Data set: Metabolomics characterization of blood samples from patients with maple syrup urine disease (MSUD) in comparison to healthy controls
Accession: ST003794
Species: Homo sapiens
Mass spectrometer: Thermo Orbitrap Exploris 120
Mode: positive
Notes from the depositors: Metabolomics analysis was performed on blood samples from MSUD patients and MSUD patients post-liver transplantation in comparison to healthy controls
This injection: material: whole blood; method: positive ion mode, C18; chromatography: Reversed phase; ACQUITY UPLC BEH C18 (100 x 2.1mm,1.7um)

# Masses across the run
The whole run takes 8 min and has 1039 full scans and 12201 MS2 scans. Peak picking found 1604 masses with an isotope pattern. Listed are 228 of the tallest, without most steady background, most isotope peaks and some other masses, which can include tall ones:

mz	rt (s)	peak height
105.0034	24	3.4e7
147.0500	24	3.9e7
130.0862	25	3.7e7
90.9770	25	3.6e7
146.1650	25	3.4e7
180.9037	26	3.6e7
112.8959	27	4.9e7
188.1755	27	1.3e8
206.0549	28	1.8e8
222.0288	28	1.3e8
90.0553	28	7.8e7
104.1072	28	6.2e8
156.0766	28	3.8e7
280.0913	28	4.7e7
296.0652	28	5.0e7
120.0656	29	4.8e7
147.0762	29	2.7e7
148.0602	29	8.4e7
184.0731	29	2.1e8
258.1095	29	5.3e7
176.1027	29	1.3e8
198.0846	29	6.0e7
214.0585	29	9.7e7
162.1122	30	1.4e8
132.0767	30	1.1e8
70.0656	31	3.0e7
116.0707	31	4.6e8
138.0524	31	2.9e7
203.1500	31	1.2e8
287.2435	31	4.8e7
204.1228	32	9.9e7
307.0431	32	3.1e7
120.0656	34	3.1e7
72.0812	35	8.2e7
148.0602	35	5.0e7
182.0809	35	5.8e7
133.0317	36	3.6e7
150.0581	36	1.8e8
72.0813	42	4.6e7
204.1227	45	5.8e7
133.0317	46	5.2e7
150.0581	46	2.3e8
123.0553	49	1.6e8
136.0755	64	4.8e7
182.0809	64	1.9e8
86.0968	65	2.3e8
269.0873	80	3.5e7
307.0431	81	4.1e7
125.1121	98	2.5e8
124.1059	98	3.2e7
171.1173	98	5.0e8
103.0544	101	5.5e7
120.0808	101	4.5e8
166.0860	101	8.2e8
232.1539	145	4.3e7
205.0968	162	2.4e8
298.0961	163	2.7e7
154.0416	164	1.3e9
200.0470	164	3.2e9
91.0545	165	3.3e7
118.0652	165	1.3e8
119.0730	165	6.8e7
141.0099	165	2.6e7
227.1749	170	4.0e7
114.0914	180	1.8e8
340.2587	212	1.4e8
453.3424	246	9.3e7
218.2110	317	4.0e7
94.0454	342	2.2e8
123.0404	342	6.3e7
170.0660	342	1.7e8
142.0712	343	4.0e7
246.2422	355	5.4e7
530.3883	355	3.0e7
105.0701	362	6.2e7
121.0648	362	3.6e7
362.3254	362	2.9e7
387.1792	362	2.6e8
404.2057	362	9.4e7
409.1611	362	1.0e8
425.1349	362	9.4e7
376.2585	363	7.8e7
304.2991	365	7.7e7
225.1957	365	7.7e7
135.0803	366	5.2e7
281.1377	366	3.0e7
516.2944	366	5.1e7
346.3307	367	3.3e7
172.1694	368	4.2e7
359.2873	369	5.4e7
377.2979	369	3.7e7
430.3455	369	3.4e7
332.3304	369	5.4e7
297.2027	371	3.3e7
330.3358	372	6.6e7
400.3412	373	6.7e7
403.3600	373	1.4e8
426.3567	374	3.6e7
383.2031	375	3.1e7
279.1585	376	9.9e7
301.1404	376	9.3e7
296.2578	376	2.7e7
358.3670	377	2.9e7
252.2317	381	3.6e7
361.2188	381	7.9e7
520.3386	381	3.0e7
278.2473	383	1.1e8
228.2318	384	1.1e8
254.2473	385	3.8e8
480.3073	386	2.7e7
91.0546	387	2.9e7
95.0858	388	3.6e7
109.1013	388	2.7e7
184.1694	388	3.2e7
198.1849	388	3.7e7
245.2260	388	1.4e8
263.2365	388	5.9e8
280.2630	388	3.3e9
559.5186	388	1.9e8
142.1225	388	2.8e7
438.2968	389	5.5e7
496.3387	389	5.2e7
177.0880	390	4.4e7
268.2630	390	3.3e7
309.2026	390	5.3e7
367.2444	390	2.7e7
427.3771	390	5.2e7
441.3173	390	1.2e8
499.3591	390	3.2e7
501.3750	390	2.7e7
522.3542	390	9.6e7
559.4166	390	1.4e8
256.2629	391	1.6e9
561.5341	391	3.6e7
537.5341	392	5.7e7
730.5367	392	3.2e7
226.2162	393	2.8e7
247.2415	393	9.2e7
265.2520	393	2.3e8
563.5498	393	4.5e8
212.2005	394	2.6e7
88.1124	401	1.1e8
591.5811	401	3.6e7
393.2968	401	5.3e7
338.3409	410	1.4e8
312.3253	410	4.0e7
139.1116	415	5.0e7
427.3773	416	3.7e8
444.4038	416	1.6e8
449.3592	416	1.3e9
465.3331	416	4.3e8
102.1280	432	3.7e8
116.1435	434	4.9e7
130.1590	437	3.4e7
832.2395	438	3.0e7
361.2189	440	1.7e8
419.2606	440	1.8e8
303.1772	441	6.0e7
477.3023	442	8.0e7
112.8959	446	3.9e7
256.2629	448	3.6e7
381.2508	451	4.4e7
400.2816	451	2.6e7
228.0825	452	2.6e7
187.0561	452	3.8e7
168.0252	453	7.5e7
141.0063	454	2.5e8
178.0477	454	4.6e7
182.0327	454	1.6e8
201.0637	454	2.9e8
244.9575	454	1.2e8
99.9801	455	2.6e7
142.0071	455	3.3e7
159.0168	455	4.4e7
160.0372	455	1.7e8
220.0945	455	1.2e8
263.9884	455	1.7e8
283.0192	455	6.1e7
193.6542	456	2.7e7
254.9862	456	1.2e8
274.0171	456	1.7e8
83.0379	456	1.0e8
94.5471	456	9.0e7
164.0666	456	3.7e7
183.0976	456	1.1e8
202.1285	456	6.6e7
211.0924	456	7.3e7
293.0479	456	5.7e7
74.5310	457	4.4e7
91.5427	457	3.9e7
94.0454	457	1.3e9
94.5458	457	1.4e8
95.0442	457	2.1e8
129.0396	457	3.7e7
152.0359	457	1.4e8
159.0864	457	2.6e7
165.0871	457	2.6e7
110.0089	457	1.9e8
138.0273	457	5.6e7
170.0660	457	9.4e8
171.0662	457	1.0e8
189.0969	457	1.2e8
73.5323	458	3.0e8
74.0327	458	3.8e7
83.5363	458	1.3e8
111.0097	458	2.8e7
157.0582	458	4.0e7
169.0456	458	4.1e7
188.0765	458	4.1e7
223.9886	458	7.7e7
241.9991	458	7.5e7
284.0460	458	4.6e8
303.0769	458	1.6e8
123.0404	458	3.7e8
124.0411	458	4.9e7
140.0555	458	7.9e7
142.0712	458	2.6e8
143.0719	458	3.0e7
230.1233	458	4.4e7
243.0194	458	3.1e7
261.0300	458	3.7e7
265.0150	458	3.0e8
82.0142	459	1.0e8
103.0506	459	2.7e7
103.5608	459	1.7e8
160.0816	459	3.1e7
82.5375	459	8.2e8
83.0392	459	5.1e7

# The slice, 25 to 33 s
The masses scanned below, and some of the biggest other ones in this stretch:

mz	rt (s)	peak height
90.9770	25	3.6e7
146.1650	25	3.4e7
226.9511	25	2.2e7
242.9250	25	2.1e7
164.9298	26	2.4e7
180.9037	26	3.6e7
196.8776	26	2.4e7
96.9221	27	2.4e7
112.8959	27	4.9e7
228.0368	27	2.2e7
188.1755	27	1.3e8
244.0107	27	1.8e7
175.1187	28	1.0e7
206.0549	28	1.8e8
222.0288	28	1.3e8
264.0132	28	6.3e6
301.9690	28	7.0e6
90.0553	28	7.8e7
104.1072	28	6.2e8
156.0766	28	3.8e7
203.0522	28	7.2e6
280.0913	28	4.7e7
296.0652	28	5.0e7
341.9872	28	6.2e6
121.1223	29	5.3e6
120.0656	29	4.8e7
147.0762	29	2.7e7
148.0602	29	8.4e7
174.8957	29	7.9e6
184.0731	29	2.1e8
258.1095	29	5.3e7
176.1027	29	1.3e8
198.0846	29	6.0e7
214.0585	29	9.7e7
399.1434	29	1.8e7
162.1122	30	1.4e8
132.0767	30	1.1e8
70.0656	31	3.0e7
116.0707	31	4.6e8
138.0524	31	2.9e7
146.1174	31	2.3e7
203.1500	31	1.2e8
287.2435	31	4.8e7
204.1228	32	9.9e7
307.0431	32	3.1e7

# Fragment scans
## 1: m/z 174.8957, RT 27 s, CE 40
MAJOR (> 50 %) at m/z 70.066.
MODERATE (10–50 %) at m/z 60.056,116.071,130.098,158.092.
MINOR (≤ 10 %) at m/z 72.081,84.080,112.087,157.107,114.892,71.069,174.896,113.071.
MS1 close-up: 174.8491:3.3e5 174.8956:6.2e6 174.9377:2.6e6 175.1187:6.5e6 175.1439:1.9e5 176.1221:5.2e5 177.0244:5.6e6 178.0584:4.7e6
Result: Formula: undetermined. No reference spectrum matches. The spectrum may be mixed.

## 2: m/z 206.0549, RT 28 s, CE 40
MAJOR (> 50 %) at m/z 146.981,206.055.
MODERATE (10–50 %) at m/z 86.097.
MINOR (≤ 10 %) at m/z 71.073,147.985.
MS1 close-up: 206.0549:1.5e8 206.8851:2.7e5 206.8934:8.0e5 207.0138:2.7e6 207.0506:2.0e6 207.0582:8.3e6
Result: [M+Na]+ of C5H14NO4P, probably Phosphocholine, C[N+](C)(C)CCOP(=O)([O-])O. Class: Organic phosphoric acids and derivatives.
Candidates for C5H14NO4P [M+Na]+, with the chance of each: Phosphocholine, C[N+](C)(C)CCOP(=O)([O-])O, p=0.89 | other, p=0.11
Annotated peaks: 206.055 = C5H14NNaO4P+ (precursor) | 146.981 = C2H5NaO4P+ (loss of C3H9N) | 86.097 = C5H12N+ (loss of H2NaO4P)

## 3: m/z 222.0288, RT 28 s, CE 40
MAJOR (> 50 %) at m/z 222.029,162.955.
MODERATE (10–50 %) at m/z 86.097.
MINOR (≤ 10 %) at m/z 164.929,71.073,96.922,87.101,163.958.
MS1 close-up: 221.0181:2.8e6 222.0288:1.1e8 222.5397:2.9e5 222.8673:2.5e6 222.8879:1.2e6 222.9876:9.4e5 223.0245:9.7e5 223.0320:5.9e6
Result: Elutes with scan 2, and together they fit one molecule, C5H14NO4P, as [M+Na]+ there and [M+K]+ here. [M+K]+ of C5H14NO4P: Phosphocholine, C[N+](C)(C)CCOP(=O)([O-])O.
Candidates for C5H14NO4P [M+K]+, with the chance of each: Phosphocholine, C[N+](C)(C)CCOP(=O)([O-])O, p=0.91 | other, p=0.09
Annotated peaks: 222.029 = C5H14KNO4P+ (precursor) | 162.955 = C2H5KO4P+ (loss of C3H9N) | 86.097 = C5H12N+ (loss of H2KO4P)

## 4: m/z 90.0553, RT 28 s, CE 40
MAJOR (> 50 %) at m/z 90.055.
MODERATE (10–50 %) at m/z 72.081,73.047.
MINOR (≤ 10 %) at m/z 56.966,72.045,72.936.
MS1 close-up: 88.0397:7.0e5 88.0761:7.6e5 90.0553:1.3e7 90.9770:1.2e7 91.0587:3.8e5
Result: Reads as siloxane background ion. A better scan would help confirm this.

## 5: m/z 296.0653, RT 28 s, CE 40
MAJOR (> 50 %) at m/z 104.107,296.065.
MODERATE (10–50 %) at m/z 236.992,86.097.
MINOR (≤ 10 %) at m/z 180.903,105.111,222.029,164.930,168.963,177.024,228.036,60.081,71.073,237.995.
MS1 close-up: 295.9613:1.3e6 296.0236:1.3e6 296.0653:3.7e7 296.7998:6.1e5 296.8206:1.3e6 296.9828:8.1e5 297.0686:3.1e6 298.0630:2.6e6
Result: [M+K]+ of C8H20NO6P: Glycero-3-phosphocholine, C[N+](C)(C)CCOP(=O)([O-])OCC(O)CO.
Candidates for C8H20NO6P [M+K]+, with the chance of each: Glycero-3-phosphocholine, C[N+](C)(C)CCOP(=O)([O-])OCC(O)CO, p=0.94 | other, p=0.06
Annotated peaks: 296.065 = C8H20KNO6P+ (precursor) | 236.992 = C5H11KO6P+ from *CCOP(=O)([O-])OCC(O)CO | 104.107 = C5H14NO+ choline | 86.097 = C5H12N+

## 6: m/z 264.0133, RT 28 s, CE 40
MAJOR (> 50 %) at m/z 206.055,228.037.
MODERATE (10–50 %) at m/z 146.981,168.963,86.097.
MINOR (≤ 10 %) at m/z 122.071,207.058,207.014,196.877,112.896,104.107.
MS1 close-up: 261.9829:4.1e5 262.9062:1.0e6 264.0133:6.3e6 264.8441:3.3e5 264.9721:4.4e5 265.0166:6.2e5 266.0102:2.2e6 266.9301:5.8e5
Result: Neutral losses: HCl to 228.037. Formula: undetermined. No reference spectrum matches.

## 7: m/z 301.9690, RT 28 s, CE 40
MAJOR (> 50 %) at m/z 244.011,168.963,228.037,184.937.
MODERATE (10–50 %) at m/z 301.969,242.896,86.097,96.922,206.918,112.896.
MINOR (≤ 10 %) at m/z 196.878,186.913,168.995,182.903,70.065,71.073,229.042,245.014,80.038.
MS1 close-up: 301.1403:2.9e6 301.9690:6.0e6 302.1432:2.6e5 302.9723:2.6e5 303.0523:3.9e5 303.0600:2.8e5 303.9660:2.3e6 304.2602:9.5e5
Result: Neutral losses: C3H9N to 242.896. Fragments with one fitting formula: 86.097 C5H12N+. Formula: undetermined. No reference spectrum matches.

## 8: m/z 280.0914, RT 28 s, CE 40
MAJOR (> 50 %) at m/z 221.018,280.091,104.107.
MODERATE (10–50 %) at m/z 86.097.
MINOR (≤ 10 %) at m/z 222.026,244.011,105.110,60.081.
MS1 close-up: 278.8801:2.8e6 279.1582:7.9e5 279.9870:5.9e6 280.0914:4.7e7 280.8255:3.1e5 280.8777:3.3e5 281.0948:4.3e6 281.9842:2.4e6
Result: Elutes with scan 5, and the two masses fit one molecule, C8H20NO6P, as [M+K]+ there and [M+Na]+ here. Level 2: Glycero-3-phosphocholine | C8H20NO6P | [M+Na]+ | C[N+](C)(C)CCOP(=O)([O-])OCC(O)CO.
Annotated peaks: 280.091 = C8H20NNaO6P+ (precursor) | 221.018 = C5H11NaO6P+ from *CCOP(=O)([O-])OCC(O)CO | 104.107 = C5H14NO+ choline | 86.097 = C5H12N+ (loss of C3H8NaO6P) | 60.081 = C3H10N+ protonated trimethylamine

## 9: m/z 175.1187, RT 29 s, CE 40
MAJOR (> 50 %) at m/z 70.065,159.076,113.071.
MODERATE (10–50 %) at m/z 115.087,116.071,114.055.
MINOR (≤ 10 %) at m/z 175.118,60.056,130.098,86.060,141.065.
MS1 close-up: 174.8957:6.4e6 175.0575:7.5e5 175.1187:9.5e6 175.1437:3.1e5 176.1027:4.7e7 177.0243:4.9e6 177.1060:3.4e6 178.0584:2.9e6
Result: Composition C6H15N4O2+; not identified further. Possibly formed in the source.
Annotated peaks: 175.118 = C6H15N4O2+ (precursor) | 116.071 = C5H10NO2+ (loss of CH5N3) | 115.087 = C5H11N2O+ (loss of CH4N2O) | 114.055 = C5H8NO2+ (loss of CH7N3) | 113.071 = C5H9N2O+ (loss of CH6N2O) | 70.065 = C4H8N+ (loss of C2H7N3O2)

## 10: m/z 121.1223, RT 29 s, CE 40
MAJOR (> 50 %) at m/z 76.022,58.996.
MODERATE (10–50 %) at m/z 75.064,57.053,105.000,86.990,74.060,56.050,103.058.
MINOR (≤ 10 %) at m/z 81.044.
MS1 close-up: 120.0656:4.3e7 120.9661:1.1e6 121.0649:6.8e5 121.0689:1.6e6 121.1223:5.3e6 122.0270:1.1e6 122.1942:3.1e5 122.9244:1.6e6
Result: Formula: undetermined. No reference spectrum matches.

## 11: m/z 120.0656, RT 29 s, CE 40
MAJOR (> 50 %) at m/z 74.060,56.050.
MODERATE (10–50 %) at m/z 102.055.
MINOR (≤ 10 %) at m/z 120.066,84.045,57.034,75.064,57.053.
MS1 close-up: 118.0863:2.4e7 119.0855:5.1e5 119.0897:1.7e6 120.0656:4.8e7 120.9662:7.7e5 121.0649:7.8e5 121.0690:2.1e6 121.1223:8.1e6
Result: Composition C4H10NO3+; not identified further.
Annotated peaks: 120.066 = C4H10NO3+ (precursor) | 102.055 = C4H8NO2+ (loss of H2O) | 84.045 = C4H6NO+ (loss of 2 H2O) | 74.060 = C3H8NO+ (loss of CH2O2) | 57.034 = C3H5O+ (loss of CH5NO2) | 56.050 = C3H6N+ (loss of CH2O2 + H2O)

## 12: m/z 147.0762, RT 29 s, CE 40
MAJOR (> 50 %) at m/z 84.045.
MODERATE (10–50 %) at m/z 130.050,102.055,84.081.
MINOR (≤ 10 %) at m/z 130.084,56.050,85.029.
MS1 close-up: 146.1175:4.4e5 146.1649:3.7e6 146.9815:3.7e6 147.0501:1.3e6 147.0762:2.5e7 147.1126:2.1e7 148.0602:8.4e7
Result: [M+H]+, C5H10N2O3, NC(=O)CCC(N)C(=O)O, Glutamine [level 2].
Annotated peaks: 130.050 = C5H8NO3+ (loss of NH3) | 102.055 = C4H8NO2+ (loss of CH3NO) | 85.029 = C4H5O2+ (loss of CH6N2O) | 84.045 = C4H6NO+ (loss of CH5NO2) | 56.050 = C3H6N+ (loss of C2H5NO3)

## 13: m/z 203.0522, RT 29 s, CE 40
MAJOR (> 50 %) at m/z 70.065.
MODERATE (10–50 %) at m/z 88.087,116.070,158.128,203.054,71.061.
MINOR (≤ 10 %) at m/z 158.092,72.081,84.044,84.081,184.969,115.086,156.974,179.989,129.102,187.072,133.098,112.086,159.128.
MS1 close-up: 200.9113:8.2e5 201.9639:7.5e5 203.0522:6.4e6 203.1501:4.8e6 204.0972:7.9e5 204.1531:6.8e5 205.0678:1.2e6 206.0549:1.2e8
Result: Fragments with one fitting formula: 84.044 C4H6NO+. Formula: undetermined. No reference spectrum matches.

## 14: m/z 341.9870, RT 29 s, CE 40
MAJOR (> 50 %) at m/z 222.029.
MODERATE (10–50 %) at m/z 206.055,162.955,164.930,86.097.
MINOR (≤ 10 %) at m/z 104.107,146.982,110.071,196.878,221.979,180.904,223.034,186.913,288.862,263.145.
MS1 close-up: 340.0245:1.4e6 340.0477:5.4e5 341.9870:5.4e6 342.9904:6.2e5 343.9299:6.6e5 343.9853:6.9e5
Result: Fragments with one fitting formula: 110.071 C5H8N3+, 104.107 C5H14NO+, 86.097 C5H12N+. Formula: undetermined. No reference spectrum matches.

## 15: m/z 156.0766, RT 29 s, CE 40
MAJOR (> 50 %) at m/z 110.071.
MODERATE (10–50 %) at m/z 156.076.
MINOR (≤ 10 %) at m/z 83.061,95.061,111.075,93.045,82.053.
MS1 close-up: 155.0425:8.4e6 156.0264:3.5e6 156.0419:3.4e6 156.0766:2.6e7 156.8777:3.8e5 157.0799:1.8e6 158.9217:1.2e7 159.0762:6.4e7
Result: histidine, C6H9N3O2, [M+H]+, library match (level 2). SMILES NC(Cc1cnc[nH]1)C(=O)O.
Annotated peaks: 156.076 = C6H10N3O2+ (precursor) | 110.071 = C5H8N3+ histidine immonium | 95.061 = C5H7N2+ (loss of CH3NO2) | 93.045 = C5H5N2+ (loss of CH5NO2) | 83.061 = C4H7N2+ from *Cc1cnc[nH]1

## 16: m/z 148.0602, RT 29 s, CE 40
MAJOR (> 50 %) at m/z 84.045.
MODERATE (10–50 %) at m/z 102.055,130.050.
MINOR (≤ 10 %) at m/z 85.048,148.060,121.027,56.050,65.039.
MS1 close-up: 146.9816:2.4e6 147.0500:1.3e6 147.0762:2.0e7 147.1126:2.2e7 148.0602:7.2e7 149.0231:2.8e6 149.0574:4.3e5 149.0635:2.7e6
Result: glutamic acid, C5H9NO4, [M+H]+, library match (level 2). SMILES NC(CCC(=O)O)C(=O)O.
Annotated peaks: 148.060 = C5H10NO4+ (precursor) | 130.050 = C5H8NO3+ (loss of H2O) | 102.055 = C4H8NO2+ (loss of CH2O2) | 84.045 = C4H6NO+ (loss of CH2O2 + H2O) | 56.050 = C3H6N+ (loss of C2H4O4)

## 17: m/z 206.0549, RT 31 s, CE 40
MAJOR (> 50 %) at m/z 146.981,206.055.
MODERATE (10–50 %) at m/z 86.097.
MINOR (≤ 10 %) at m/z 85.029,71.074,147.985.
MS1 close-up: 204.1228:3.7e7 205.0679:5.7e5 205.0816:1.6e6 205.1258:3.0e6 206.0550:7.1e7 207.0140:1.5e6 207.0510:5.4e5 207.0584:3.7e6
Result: [M+Na]+ of C5H14NO4P; probably Phosphocholine, C[N+](C)(C)CCOP(=O)([O-])O or a near isomer.
Candidates for C5H14NO4P [M+Na]+, with the chance of each: Phosphocholine, C[N+](C)(C)CCOP(=O)([O-])O, p=0.37 | other, p=0.63
Annotated peaks: 206.055 = C5H14NNaO4P+ (precursor) | 146.981 = C2H5NaO4P+ (loss of C3H9N) | 86.097 = C5H12N+ (loss of H2NaO4P)

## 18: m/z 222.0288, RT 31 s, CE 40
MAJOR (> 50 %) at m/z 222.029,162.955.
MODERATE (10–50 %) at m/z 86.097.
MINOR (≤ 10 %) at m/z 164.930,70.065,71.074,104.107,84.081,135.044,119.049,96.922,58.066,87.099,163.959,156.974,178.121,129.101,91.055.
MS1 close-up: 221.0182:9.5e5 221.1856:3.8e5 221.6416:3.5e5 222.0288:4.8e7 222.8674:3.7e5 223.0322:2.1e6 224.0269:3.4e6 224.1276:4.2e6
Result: Elutes with scan 2, and the two masses fit one molecule, C5H14NO4P, as [M+Na]+ there and [M+K]+ here. [M+K]+ of C5H14NO4P, probably Phosphocholine, C[N+](C)(C)CCOP(=O)([O-])O.
Candidates for C5H14NO4P [M+K]+, with the chance of each: Phosphocholine, C[N+](C)(C)CCOP(=O)([O-])O, p=0.90 | other, p=0.10
Annotated peaks: 222.029 = C5H14KNO4P+ (precursor) | 162.955 = C2H5KO4P+ (loss of C3H9N) | 104.107 = C5H14NO+ choline | 86.097 = C5H12N+ (loss of H2KO4P) | 70.065 = C4H8N+

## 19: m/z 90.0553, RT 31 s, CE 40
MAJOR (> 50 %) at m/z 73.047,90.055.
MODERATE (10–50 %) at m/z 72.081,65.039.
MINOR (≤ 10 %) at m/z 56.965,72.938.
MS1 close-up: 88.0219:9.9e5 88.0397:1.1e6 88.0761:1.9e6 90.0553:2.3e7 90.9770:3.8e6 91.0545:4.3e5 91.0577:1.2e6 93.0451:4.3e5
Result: Reads as siloxane background ion.

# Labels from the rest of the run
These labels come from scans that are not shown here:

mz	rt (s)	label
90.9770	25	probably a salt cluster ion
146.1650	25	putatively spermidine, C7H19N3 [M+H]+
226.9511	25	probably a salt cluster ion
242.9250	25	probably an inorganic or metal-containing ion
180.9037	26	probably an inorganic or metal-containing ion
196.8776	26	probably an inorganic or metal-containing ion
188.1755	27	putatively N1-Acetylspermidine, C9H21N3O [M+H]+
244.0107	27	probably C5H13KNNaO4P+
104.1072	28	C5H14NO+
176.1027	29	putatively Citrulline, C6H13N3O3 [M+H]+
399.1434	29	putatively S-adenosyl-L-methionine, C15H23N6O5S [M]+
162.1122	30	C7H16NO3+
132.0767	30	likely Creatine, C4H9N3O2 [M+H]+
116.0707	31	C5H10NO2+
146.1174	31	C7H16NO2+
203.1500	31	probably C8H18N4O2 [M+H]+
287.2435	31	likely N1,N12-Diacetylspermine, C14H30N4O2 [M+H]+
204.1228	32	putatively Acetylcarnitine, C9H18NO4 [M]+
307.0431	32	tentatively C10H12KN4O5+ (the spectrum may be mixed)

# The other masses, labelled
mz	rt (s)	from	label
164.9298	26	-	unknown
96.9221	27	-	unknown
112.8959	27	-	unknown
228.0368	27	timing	probably [M+2Na-H]+ of the molecule that gives 206.0549 (likely Phosphocholine)
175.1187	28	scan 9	C6H15N4O2+
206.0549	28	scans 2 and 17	likely Phosphocholine, C5H14NO4P [M+Na]+
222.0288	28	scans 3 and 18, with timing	probably [M+K]+ of the molecule that gives 206.0549 (likely Phosphocholine)
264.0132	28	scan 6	unknown
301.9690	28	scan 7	unknown
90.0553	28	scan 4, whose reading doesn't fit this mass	unknown
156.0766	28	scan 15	putatively histidine, C6H9N3O2 [M+H]+
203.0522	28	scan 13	unknown
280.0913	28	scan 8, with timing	probably [M+Na]+ of the molecule that gives 296.0652 (Glycero-3-phosphocholine)
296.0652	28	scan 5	Glycero-3-phosphocholine, C8H20NO6P [M+K]+
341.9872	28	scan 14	unknown
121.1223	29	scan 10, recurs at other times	unknown (perhaps background, or a peak's tail)
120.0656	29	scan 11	C4H10NO3+
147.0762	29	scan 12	putatively Glutamine, C5H10N2O3 [M+H]+
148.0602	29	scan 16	putatively glutamic acid, C5H9NO4 [M+H]+
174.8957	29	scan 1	unknown
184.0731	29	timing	probably [M+H]+ of the molecule that gives 206.0549 (likely Phosphocholine)
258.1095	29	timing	probably [M+H]+ of the molecule that gives 296.0652 (Glycero-3-phosphocholine)
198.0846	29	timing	probably [M+Na]+ of the molecule that gives 176.1027 (putatively Citrulline)
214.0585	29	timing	probably [M+K]+ of the molecule that gives 176.1027 (putatively Citrulline)
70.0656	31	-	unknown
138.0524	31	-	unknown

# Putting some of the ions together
- At 28 s, 4 masses probably come from one molecule, likely Phosphocholine (C5H14NO4P): 206.0549 [M+Na]+, 184.0731 [M+H]+, 222.0288 [M+K]+ and 228.0368 [M+2Na-H]+.
- At 28 s, 3 masses probably come from one molecule, Glycero-3-phosphocholine (C8H20NO6P): 296.0652 [M+K]+, 258.1095 [M+H]+ and 280.0913 [M+Na]+.
- At 29 s, 3 masses probably come from one molecule, putatively Citrulline (C6H13N3O3): 176.1027 [M+H]+, 198.0846 [M+Na]+ and 214.0585 [M+K]+.